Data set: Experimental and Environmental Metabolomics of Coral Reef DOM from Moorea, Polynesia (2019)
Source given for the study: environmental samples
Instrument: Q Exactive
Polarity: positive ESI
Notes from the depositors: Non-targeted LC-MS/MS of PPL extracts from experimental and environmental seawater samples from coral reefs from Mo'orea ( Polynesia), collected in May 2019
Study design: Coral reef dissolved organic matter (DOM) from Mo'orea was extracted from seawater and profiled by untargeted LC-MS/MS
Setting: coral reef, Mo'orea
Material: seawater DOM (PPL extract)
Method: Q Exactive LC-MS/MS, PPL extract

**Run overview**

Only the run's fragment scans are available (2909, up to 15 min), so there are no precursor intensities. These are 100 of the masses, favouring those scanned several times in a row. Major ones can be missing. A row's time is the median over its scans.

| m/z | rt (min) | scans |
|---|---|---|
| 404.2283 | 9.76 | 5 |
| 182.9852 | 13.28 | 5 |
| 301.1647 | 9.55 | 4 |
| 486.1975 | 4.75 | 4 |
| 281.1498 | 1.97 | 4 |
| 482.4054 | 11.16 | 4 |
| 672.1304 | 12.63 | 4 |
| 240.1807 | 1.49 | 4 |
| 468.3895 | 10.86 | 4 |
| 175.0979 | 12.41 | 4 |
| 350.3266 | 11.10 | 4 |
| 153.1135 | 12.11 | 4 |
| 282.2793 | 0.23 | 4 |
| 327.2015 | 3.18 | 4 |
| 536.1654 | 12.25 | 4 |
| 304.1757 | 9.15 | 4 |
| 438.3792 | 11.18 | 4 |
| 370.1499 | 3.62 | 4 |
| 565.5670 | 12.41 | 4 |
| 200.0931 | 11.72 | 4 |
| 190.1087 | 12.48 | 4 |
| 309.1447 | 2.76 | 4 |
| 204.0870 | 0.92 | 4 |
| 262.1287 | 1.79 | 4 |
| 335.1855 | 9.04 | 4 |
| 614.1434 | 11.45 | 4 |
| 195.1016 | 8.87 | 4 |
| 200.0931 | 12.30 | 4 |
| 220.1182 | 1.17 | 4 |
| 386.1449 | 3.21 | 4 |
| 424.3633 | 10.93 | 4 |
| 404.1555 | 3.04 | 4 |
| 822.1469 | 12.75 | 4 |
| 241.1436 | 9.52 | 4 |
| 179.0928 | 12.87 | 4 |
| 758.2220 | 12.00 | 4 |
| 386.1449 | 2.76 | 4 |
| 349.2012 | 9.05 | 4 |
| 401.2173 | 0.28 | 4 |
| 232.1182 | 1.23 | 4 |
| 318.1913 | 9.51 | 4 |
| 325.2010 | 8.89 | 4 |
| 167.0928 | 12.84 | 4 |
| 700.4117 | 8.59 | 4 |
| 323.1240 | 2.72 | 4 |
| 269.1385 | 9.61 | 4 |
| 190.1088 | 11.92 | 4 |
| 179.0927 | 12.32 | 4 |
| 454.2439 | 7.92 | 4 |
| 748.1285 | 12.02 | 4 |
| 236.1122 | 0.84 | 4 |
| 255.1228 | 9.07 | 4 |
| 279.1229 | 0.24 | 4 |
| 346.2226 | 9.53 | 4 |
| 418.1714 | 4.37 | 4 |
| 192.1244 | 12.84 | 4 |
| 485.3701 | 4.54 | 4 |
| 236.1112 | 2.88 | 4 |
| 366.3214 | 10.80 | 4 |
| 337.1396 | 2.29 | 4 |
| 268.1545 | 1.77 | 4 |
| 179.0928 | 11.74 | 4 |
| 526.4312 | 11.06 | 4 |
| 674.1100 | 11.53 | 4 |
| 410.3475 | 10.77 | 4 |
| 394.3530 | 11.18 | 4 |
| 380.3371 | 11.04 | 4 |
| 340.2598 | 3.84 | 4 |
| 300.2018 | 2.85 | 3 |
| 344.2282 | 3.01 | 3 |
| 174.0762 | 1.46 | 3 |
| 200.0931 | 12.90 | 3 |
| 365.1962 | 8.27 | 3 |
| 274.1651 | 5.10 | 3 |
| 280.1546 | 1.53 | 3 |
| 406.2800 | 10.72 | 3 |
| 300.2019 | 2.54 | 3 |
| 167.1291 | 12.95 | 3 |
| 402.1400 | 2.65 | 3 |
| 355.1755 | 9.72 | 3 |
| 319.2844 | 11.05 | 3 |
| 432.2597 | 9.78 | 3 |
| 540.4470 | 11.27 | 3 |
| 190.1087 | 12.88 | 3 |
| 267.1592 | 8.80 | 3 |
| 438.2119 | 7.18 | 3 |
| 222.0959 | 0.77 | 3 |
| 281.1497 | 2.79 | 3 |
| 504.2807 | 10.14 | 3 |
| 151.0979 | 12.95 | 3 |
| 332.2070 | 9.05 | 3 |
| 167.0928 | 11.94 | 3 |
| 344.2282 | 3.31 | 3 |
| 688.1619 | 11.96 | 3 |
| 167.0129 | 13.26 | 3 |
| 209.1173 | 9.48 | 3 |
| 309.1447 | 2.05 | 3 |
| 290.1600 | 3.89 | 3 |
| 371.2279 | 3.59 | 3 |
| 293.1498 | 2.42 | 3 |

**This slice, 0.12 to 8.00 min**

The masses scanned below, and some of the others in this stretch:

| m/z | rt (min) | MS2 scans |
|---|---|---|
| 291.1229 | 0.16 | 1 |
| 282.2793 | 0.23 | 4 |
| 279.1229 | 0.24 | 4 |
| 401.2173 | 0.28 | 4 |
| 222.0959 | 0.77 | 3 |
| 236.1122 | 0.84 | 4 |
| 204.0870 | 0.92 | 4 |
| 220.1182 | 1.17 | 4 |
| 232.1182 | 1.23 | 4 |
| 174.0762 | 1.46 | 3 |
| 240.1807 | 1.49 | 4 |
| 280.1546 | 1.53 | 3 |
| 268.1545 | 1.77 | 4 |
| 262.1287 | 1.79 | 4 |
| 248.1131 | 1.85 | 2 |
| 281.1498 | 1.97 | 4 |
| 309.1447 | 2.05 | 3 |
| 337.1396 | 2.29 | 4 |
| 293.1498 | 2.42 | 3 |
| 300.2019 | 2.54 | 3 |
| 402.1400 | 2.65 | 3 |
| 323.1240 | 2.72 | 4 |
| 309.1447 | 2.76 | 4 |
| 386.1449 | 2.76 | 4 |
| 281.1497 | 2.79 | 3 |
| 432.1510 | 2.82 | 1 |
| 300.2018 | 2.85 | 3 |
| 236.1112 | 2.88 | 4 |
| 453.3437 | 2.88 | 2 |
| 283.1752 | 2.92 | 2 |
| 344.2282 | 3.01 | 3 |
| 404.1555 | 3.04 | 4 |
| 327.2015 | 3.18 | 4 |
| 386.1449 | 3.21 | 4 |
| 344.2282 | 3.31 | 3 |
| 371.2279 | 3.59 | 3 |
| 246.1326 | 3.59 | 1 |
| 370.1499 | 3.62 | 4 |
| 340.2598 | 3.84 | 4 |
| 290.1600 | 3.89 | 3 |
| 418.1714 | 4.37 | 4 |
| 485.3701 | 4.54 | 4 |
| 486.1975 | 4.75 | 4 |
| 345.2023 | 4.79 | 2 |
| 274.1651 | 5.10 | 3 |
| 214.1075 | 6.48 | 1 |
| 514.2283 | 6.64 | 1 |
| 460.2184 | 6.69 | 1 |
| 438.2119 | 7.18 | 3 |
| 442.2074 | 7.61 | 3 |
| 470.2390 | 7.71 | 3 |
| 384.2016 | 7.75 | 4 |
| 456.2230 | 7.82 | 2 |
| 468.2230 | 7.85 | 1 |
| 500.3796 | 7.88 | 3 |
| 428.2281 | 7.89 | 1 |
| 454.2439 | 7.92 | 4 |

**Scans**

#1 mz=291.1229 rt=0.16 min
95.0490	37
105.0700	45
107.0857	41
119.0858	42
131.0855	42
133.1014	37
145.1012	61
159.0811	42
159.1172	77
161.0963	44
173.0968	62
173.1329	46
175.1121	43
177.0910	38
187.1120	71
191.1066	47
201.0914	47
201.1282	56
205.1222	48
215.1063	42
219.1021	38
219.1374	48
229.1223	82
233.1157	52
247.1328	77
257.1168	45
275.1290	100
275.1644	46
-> Best ion formula, uncertain: C16H19O5+.
Fragment ions: 247.1328 C15H19O3+ (loss of CO2); 229.1223 C15H17O2+ (loss of CH2O3); 219.1374 C14H19O2+ (loss of C2O3); 219.1021 C13H15O3+ (loss of C3H4O2); 215.1063 C14H15O2+ (loss of C2H4O3); 205.1222 C13H17O2+ (loss of C3H2O3); 201.1282 C14H17O+ (loss of C2H2O4); 201.0914 C13H13O2+ (loss of C3H6O3); 191.1066 C12H15O2+; 187.1120 C13H15O+; 177.0910 C11H13O2+; 175.1121 C12H15O+; 173.1329 C13H17+; 173.0968 C12H13O+; 161.0963 C11H13O+; 159.1172 C12H15+; 159.0811 C11H11O+; 145.1012 C11H13+; 133.1014 C10H13+; 131.0855 C10H11+; 119.0858 C9H11+; 107.0857 C8H11+; 105.0700 C8H9+; 95.0490 C6H7O+

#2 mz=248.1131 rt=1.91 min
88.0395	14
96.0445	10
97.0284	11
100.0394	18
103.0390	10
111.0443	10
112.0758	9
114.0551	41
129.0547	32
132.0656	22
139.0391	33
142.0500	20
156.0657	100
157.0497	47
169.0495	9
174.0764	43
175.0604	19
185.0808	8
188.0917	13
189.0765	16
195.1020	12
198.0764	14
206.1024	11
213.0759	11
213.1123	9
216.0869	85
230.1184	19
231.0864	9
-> Ion formula C10H18NO6+; adduct and structure open.
Fragment ions: 231.0864 C10H15O6+ (loss of NH3); 216.0869 C9H14NO5+ (loss of CH4O); 213.0759 C10H13O5+ (loss of H2O + NH3); 206.1024 C8H16NO5+ (loss of C2H2O); 198.0764 C9H12NO4+; 189.0765 C8H13O5+ (loss of C2H5NO); 188.0917 C8H14NO4+ (loss of C2H4O2); 185.0808 C9H13O4+ (loss of CH5NO2); 175.0604 C7H11O5+ (loss of C3H7NO); 174.0764 C7H12NO4+ (loss of C3H6O2); 169.0495 C8H9O4+; 157.0497 C7H9O4+ (loss of C3H9NO2); 156.0657 C7H10NO3+ (loss of C3H8O3); 142.0500 C6H8NO3+; 139.0391 C7H7O3+; 132.0656 C5H10NO3+; 129.0547 C6H9O3+; 114.0551 C5H8NO2+; 112.0758 C6H10NO+; 111.0443 C6H7O2+; 103.0390 C4H7O3+; 100.0394 C4H6NO2+; 97.0284 C5H5O2+; 96.0445 C5H6NO+; 88.0395 C3H6NO2+

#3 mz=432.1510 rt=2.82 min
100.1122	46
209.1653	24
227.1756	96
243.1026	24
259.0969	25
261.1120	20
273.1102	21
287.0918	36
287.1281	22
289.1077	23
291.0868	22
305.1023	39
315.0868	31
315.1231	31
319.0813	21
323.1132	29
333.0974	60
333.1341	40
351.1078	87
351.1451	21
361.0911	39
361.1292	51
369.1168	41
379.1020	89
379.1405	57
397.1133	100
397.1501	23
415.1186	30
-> Ion formula C18H26NO11+; adduct and structure open.
Fragment ions: 397.1133 C18H21O10+ (loss of H2O + NH3); 379.1020 C18H19O9+ (loss of 2 H2O + NH3); 361.0911 C18H17O8+; 351.1078 C17H19O8+; 333.0974 C17H17O7+; 323.1132 C16H19O7+; 319.0813 C16H15O7+; 315.0868 C17H15O6+; 305.1023 C16H17O6+; 291.0868 C15H15O6+; 289.1077 C16H17O5+; 287.1281 C17H19O4+; 287.0918 C16H15O5+; 261.1120 C15H17O4+; 259.0969 C15H15O4+; 243.1026 C15H15O3+

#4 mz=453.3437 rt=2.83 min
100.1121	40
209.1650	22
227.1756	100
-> Ion formula C24H45N4O4+; adduct and structure open.
Fragment ions: 227.1756 C12H23N2O2+; 209.1650 C12H21N2O+; 100.1121 C6H14N+

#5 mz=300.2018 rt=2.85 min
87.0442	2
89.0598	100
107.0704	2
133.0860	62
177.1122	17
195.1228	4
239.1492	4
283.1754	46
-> Hexaethylene glycol, OCCOCCOCCOCCOCCOCCO; C12H26O7, [M+NH4]+. No standard was run. Likely class: Organooxygen compounds.
Fragment ions: 283.1754 C12H27O7+ (loss of NH3); 133.0860 C6H13O3+ from *CCOCCOCCO; 89.0598 C4H9O2+ from *CCOCCO
Ranked candidates for C12H26O7 [M+NH4]+: Hexaethylene glycol, OCCOCCOCCOCCOCCOCCO 0.95; not listed 0.05

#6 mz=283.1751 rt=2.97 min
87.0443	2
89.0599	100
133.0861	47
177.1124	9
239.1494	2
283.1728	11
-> Elutes with scan 5, and together they fit one molecule, C12H26O7, as [M+NH4]+ there and [M+H]+ here. Level 2: Hexaethylene glycol | C12H26O7 | [M+H]+ | OCCOCCOCCOCCOCCOCCO Regioisomers cannot be ruled out by MS2. (Organooxygen compounds).
Fragment ions: 283.1728 C12H27O7+ precursor; 239.1494 C10H23O6+ (loss of C2H4O); 177.1124 C8H17O4+ from *CCOCCOCCOCCO; 133.0861 C6H13O3+ from *CCOCCOCCO; 89.0599 C4H9O2+ from *CCOCCO; 87.0443 C4H7O2+

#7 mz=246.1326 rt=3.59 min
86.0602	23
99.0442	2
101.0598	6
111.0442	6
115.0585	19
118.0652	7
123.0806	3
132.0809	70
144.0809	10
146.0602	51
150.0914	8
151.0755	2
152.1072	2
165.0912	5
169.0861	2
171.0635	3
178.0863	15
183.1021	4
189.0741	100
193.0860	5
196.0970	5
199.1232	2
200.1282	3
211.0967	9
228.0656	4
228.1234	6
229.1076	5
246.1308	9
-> Fragments with one fitting formula: 144.0809 C10H10N+, 132.0809 C9H10N+, 118.0652 C8H8N+, 111.0442 C6H7O2+, 101.0598 C5H9O2+, 86.0602 C4H8NO+.

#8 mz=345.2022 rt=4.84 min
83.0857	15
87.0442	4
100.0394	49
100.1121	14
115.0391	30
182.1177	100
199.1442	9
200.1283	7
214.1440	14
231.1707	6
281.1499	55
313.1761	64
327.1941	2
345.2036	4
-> Likely COC(=O)CCC(=O)NCCCCCCNC(=O)CCC(=O)OC (C16H28N2O6, [M+H]+).
Fragment ions: 345.2036 C16H29N2O6+ precursor; 313.1761 C15H25N2O5+ (loss of CH4O); 281.1499 C14H21N2O4+; 231.1707 C11H23N2O3+ from *NCCCCCCNC(=O)CCC(=O)OC; 214.1440 C11H20NO3+ from *CCCCCCNC(=O)CCC(=O)OC; 200.1283 C10H18NO3+ from *CCCCCNC(=O)CCC(=O)OC; 199.1442 C10H19N2O2+; 182.1177 C10H16NO2+; 115.0391 C5H7O3+ from *C(=O)CCC(=O)OC; 100.1121 C6H14N+; 100.0394 C4H6NO2+; 83.0857 C6H11+
Ranked candidates for C16H28N2O6 [M+H]+: COC(=O)CCC(=O)NCCCCCCNC(=O)CCC(=O)OC 0.71; not listed 0.29

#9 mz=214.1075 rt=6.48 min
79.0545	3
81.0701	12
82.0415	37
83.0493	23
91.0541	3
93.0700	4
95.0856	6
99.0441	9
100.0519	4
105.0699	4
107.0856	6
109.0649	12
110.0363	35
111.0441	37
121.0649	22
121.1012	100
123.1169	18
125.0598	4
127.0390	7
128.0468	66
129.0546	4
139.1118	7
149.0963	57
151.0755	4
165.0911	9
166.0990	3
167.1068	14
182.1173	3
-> Ion formula C10H16NO4+; adduct and structure open.
Fragment ions: 151.0755 C9H11O2+ (loss of CH5NO2); 139.1118 C9H15O+ (loss of CHNO3); 127.0390 C6H7O3+ (loss of C4H9NO); 123.1169 C9H15+ (loss of CHNO4); 121.1012 C9H13+ (loss of CH3NO4); 121.0649 C8H9O+ (loss of C2H7NO3); 111.0441 C6H7O2+; 110.0363 C6H6O2+•; 109.0649 C7H9O+; 107.0856 C8H11+; 99.0441 C5H7O2+; 95.0856 C7H11+; 83.0493 C5H7O+; 81.0701 C6H9+

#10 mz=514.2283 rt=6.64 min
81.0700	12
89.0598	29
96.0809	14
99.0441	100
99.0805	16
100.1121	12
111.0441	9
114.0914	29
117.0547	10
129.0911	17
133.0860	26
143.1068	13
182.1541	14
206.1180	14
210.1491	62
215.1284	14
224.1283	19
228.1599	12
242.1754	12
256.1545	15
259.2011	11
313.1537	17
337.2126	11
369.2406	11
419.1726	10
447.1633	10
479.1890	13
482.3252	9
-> Ion formula C24H36NO11+; adduct and structure open.
Fragment ions: 256.1545 C13H22NO4+; 242.1754 C13H24NO3+; 228.1599 C12H22NO3+; 224.1283 C12H18NO3+; 215.1284 C11H19O4+; 210.1491 C12H20NO2+; 206.1180 C12H16NO2+; 182.1541 C11H20NO+; 143.1068 C8H15O2+; 133.0860 C6H13O3+; 129.0911 C7H13O2+; 117.0547 C5H9O3+; 111.0441 C6H7O2+; 99.0805 C6H11O+; 99.0441 C5H7O2+; 89.0598 C4H9O2+; 81.0700 C6H9+

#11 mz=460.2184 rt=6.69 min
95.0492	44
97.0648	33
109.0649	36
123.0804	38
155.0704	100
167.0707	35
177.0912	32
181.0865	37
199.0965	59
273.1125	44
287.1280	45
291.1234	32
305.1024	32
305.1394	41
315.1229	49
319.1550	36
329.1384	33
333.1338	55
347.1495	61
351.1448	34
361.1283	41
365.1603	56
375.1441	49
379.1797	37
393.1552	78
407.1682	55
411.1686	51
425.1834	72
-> Ion C21H34NO10+, likely [M+NH4]+ of C21H30O10; structure open.
Fragment ions: 393.1552 C20H25O8+; 375.1441 C20H23O7+; 365.1603 C19H25O7+; 361.1283 C19H21O7+; 351.1448 C18H23O7+; 347.1495 C19H23O6+; 333.1338 C18H21O6+; 329.1384 C19H21O5+; 319.1550 C18H23O5+; 315.1229 C18H19O5+; 199.0965 C10H15O4+; 181.0865 C10H13O3+; 177.0912 C11H13O2+; 167.0707 C9H11O3+; 155.0704 C8H11O3+; 123.0804 C8H11O+; 109.0649 C7H9O+; 97.0648 C6H9O+; 95.0492 C6H7O+

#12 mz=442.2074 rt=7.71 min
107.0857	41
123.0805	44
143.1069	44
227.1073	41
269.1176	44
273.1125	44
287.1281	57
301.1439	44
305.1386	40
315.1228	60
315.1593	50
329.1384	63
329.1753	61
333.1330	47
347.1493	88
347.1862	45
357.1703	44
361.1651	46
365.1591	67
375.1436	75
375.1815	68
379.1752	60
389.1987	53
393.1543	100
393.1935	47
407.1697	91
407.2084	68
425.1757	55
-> Ion C21H32NO9+, likely [M+NH4]+ of C21H28O9; structure open.
Fragment ions: 407.1697 C21H27O8+ (loss of H2O + NH3); 393.1543 C20H25O8+; 379.1752 C20H27O7+ (loss of CH5NO2); 375.1436 C20H23O7+; 365.1591 C19H25O7+ (loss of C2H7NO2); 361.1651 C20H25O6+; 347.1862 C20H27O5+ (loss of CH5NO4); 347.1493 C19H23O6+; 333.1330 C18H21O6+; 329.1753 C20H25O4+; 329.1384 C19H21O5+; 315.1593 C19H23O4+; 315.1228 C18H19O5+; 305.1386 C17H21O5+; 301.1439 C18H21O4+; 227.1073 C15H15O2+; 143.1069 C8H15O2+; 123.0805 C8H11O+; 107.0857 C8H11+

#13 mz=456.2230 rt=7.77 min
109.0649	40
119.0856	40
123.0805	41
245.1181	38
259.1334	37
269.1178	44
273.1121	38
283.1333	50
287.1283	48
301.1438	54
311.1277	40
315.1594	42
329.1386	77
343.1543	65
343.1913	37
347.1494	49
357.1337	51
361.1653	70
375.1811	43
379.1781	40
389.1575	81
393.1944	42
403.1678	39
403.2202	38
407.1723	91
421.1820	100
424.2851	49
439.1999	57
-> Ion formula C22H34NO9+; adduct and structure open.
Fragment ions: 403.2202 C19H33NO8+•; 375.1811 C21H27O6+; 361.1653 C20H25O6+; 357.1337 C20H21O6+; 347.1494 C19H23O6+; 343.1913 C21H27O4+; 343.1543 C20H23O5+; 329.1386 C19H21O5+; 315.1594 C19H23O4+; 311.1277 C19H19O4+; 259.1334 C16H19O3+; 245.1181 C15H17O3+; 123.0805 C8H11O+; 119.0856 C9H11+; 109.0649 C7H9O+

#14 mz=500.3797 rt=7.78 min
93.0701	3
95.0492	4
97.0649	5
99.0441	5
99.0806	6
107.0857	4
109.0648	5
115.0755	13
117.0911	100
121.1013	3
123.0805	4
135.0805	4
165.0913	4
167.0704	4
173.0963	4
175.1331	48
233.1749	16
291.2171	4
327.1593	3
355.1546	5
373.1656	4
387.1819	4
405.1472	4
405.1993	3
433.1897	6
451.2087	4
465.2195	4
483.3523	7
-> Likely PPG (8), CC(O)COC(C)COC(C)COC(C)COC(C)COC(C)COC(C)COC(C)CO (C24H50O9, [M+NH4]+). Likely class: Organooxygen compounds.
Fragment ions: 483.3523 C24H51O9+ (loss of NH3); 233.1749 C12H25O4+; 175.1331 C9H19O3+; 173.0963 C12H13O+; 123.0805 C8H11O+; 117.0911 C6H13O2+; 115.0755 C6H11O2+; 109.0648 C7H9O+; 99.0806 C6H11O+; 99.0441 C5H7O2+; 97.0649 C6H9O+; 95.0492 C6H7O+
Ranked candidates for C24H50O9 [M+NH4]+: PPG (8), CC(O)COC(C)COC(C)COC(C)COC(C)COC(C)COC(C)COC(C)CO 0.72; OCCCOCCCOCCCOCCCOCCCOCCCOCCCOCCCO 0.05; CC(O)COC(C)COC(C)COC(C)COCC(C)OCC(C)OCC(C)OCC(C)O 0.04; not listed 0.19

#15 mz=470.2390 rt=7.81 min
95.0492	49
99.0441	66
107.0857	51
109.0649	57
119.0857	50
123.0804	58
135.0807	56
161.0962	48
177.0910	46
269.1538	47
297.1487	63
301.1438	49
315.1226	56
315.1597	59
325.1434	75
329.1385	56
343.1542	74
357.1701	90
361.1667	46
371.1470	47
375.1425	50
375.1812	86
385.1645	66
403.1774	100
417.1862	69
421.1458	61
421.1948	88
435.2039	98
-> Ion C23H36NO9+, likely [M+NH4]+ of C23H32O9; structure open.
Fragment ions: 385.1645 C22H25O6+; 375.1812 C21H27O6+; 357.1701 C21H25O5+; 343.1542 C20H23O5+; 325.1434 C20H21O4+; 177.0910 C11H13O2+; 161.0962 C11H13O+; 135.0807 C9H11O+; 123.0804 C8H11O+; 119.0857 C9H11+; 109.0649 C7H9O+; 107.0857 C8H11+; 99.0441 C5H7O2+; 95.0492 C6H7O+

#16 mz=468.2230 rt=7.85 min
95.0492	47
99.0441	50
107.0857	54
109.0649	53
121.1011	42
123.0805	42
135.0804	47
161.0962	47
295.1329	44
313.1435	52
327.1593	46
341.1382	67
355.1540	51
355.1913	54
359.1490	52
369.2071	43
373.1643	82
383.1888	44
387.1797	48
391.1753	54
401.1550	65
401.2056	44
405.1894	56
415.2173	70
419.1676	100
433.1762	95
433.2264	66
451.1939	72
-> Ion formula C23H34NO9+; adduct and structure open.
Fragment ions: 401.2056 C19H31NO8+•; 391.1753 C21H27O7+ (loss of C2H7NO2); 387.1797 C22H27O6+; 373.1643 C21H25O6+; 359.1490 C20H23O6+; 355.1913 C22H27O4+; 355.1540 C21H23O5+; 341.1382 C20H21O5+; 327.1593 C20H23O4+; 161.0962 C11H13O+; 135.0804 C9H11O+; 123.0805 C8H11O+; 121.1011 C9H13+; 109.0649 C7H9O+; 107.0857 C8H11+; 99.0441 C5H7O2+; 95.0492 C6H7O+

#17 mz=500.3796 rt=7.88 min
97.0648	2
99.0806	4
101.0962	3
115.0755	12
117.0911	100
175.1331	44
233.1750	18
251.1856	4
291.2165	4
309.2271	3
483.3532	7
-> Likely PPG (8), CC(O)COC(C)COC(C)COC(C)COC(C)COC(C)COC(C)COC(C)CO (C24H50O9, [M+NH4]+). Likely class: Organooxygen compounds.
Fragment ions: 483.3532 C24H51O9+ (loss of NH3); 233.1750 C12H25O4+; 175.1331 C9H19O3+; 117.0911 C6H13O2+; 115.0755 C6H11O2+; 99.0806 C6H11O+
Ranked candidates for C24H50O9 [M+NH4]+: PPG (8), CC(O)COC(C)COC(C)COC(C)COC(C)COC(C)COC(C)COC(C)CO 0.77; OCCCOCCCOCCCOCCCOCCCOCCCOCCCOCCCO 0.05; CC(O)COC(C)COC(C)COC(C)COCC(C)OCC(C)OCC(C)OCC(C)O 0.04; not listed 0.14

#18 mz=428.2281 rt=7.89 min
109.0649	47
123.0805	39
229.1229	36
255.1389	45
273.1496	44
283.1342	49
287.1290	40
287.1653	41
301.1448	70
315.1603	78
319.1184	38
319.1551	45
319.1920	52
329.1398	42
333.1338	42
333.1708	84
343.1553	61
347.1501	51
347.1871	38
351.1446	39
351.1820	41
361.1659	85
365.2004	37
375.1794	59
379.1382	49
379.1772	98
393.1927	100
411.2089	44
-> Ion C21H34NO8+, likely [M+NH4]+ of C21H30O8; structure open.
Fragment ions: 375.1794 C21H27O6+ (loss of 2 H2O + NH3); 361.1659 C20H25O6+; 351.1446 C18H23O7+; 347.1501 C19H23O6+; 343.1553 C20H23O5+; 333.1708 C19H25O5+; 333.1338 C18H21O6+; 329.1398 C19H21O5+; 319.1551 C18H23O5+; 315.1603 C19H23O4+; 301.1448 C18H21O4+; 287.1653 C18H23O3+; 283.1342 C18H19O3+; 229.1229 C15H17O2+; 123.0805 C8H11O+; 109.0649 C7H9O+

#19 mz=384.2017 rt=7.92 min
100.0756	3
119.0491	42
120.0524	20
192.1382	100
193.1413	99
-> Ion formula C19H30NO7+; adduct and structure open. A better scan would help confirm this.
Fragment ions: 192.1382 C12H18NO+; 119.0491 C8H7O+

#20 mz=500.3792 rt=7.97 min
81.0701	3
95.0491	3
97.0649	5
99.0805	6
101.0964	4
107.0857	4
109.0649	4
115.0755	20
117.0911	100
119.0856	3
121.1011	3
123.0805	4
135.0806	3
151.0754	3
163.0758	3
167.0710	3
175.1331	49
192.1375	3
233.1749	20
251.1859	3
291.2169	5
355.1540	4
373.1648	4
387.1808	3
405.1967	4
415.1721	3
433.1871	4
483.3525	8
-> Likely PPG (8), CC(O)COC(C)COC(C)COC(C)COC(C)COC(C)COC(C)COC(C)CO (C24H50O9, [M+NH4]+). Likely class: Organooxygen compounds.
Fragment ions: 483.3525 C24H51O9+ (loss of NH3); 233.1749 C12H25O4+; 175.1331 C9H19O3+; 117.0911 C6H13O2+; 115.0755 C6H11O2+; 107.0857 C8H11+; 99.0805 C6H11O+; 97.0649 C6H9O+
Ranked candidates for C24H50O9 [M+NH4]+: PPG (8), CC(O)COC(C)COC(C)COC(C)COC(C)COC(C)COC(C)COC(C)CO 0.73; OCCCOCCCOCCCOCCCOCCCOCCCOCCCOCCCO 0.05; CC(O)COC(C)COC(C)COC(C)COCC(C)OCC(C)OCC(C)OCC(C)O 0.04; not listed 0.18

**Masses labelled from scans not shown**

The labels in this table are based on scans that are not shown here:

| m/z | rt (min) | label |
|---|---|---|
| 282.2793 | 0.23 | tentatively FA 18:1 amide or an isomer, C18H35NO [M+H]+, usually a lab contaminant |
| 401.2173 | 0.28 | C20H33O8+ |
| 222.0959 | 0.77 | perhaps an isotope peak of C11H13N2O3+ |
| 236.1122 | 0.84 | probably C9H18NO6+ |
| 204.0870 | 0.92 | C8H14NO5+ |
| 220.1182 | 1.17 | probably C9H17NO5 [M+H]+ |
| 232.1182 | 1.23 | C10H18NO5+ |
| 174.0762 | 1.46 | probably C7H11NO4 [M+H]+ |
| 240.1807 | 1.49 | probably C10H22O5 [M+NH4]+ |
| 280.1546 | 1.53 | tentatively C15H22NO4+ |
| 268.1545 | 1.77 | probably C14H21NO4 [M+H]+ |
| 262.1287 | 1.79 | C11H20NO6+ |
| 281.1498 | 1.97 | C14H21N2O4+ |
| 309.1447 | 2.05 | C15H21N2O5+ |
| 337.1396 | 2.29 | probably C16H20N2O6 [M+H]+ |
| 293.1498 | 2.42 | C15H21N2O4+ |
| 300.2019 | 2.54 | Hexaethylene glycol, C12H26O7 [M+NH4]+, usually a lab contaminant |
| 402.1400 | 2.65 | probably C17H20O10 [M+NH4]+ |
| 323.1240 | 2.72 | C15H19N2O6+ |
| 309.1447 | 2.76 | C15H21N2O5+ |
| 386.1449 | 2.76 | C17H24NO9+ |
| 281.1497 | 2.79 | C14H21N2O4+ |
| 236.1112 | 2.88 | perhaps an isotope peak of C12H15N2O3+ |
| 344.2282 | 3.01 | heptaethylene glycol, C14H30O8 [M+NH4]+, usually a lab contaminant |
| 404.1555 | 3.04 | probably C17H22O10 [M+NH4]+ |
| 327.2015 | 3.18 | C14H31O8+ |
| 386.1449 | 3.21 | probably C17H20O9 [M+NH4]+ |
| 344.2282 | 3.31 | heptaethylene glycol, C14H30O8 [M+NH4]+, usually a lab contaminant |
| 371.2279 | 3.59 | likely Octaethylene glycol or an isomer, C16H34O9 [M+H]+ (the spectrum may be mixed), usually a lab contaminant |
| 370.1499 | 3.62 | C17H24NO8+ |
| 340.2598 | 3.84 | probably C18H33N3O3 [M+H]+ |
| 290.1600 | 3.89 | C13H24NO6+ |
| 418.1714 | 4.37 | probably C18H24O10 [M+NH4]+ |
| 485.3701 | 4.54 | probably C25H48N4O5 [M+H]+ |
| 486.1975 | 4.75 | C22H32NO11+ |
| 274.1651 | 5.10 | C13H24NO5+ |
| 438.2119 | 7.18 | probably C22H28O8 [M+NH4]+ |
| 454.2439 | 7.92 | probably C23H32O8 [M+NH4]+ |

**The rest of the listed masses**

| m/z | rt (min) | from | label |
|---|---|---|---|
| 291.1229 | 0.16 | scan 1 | tentatively C16H19O5+ |
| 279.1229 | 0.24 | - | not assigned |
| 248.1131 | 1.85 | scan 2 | C10H18NO6+ |
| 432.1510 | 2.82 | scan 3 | C18H26NO11+ |
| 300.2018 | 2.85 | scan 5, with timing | probably [M+NH4]+ of the molecule that gives 283.1752 (putatively Hexaethylene glycol), usually a lab contaminant |
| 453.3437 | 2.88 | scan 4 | C24H45N4O4+ |
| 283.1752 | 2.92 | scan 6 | putatively Hexaethylene glycol, C12H26O7 [M+H]+, usually a lab contaminant |
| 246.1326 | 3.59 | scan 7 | not assigned |
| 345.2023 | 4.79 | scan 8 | likely COC(=O)CCC(=O)NCCCCCCNC(=O)CCC(=O)OC, C16H28N2O6 [M+H]+, usually a lab contaminant |
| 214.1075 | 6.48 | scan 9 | C10H16NO4+ |
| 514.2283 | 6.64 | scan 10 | C24H36NO11+ |
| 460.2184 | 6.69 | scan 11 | probably C21H30O10 [M+NH4]+ |
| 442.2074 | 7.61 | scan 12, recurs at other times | probably C21H28O9 [M+NH4]+ (perhaps background, or a peak's tail) |
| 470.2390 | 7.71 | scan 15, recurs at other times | probably C23H32O9 [M+NH4]+ (perhaps background, or a peak's tail) |
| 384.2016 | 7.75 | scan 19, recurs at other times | probably C19H30NO7+ (perhaps background, or a peak's tail) |
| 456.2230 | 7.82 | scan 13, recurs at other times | C22H34NO9+ (perhaps background, or a peak's tail) |
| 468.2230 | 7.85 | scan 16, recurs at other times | C23H34NO9+ (perhaps background, or a peak's tail) |
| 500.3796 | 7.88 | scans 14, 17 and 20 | likely PPG (8), C24H50O9 [M+NH4]+, usually a lab contaminant |
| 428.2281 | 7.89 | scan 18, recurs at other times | probably C21H30O8 [M+NH4]+ (perhaps background, or a peak's tail) |

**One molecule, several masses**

- At 2.92 min, 2 masses probably come from one molecule, putatively Hexaethylene glycol (C12H26O7), usually a lab contaminant: 283.1752 [M+H]+ and 300.2018 [M+NH4]+.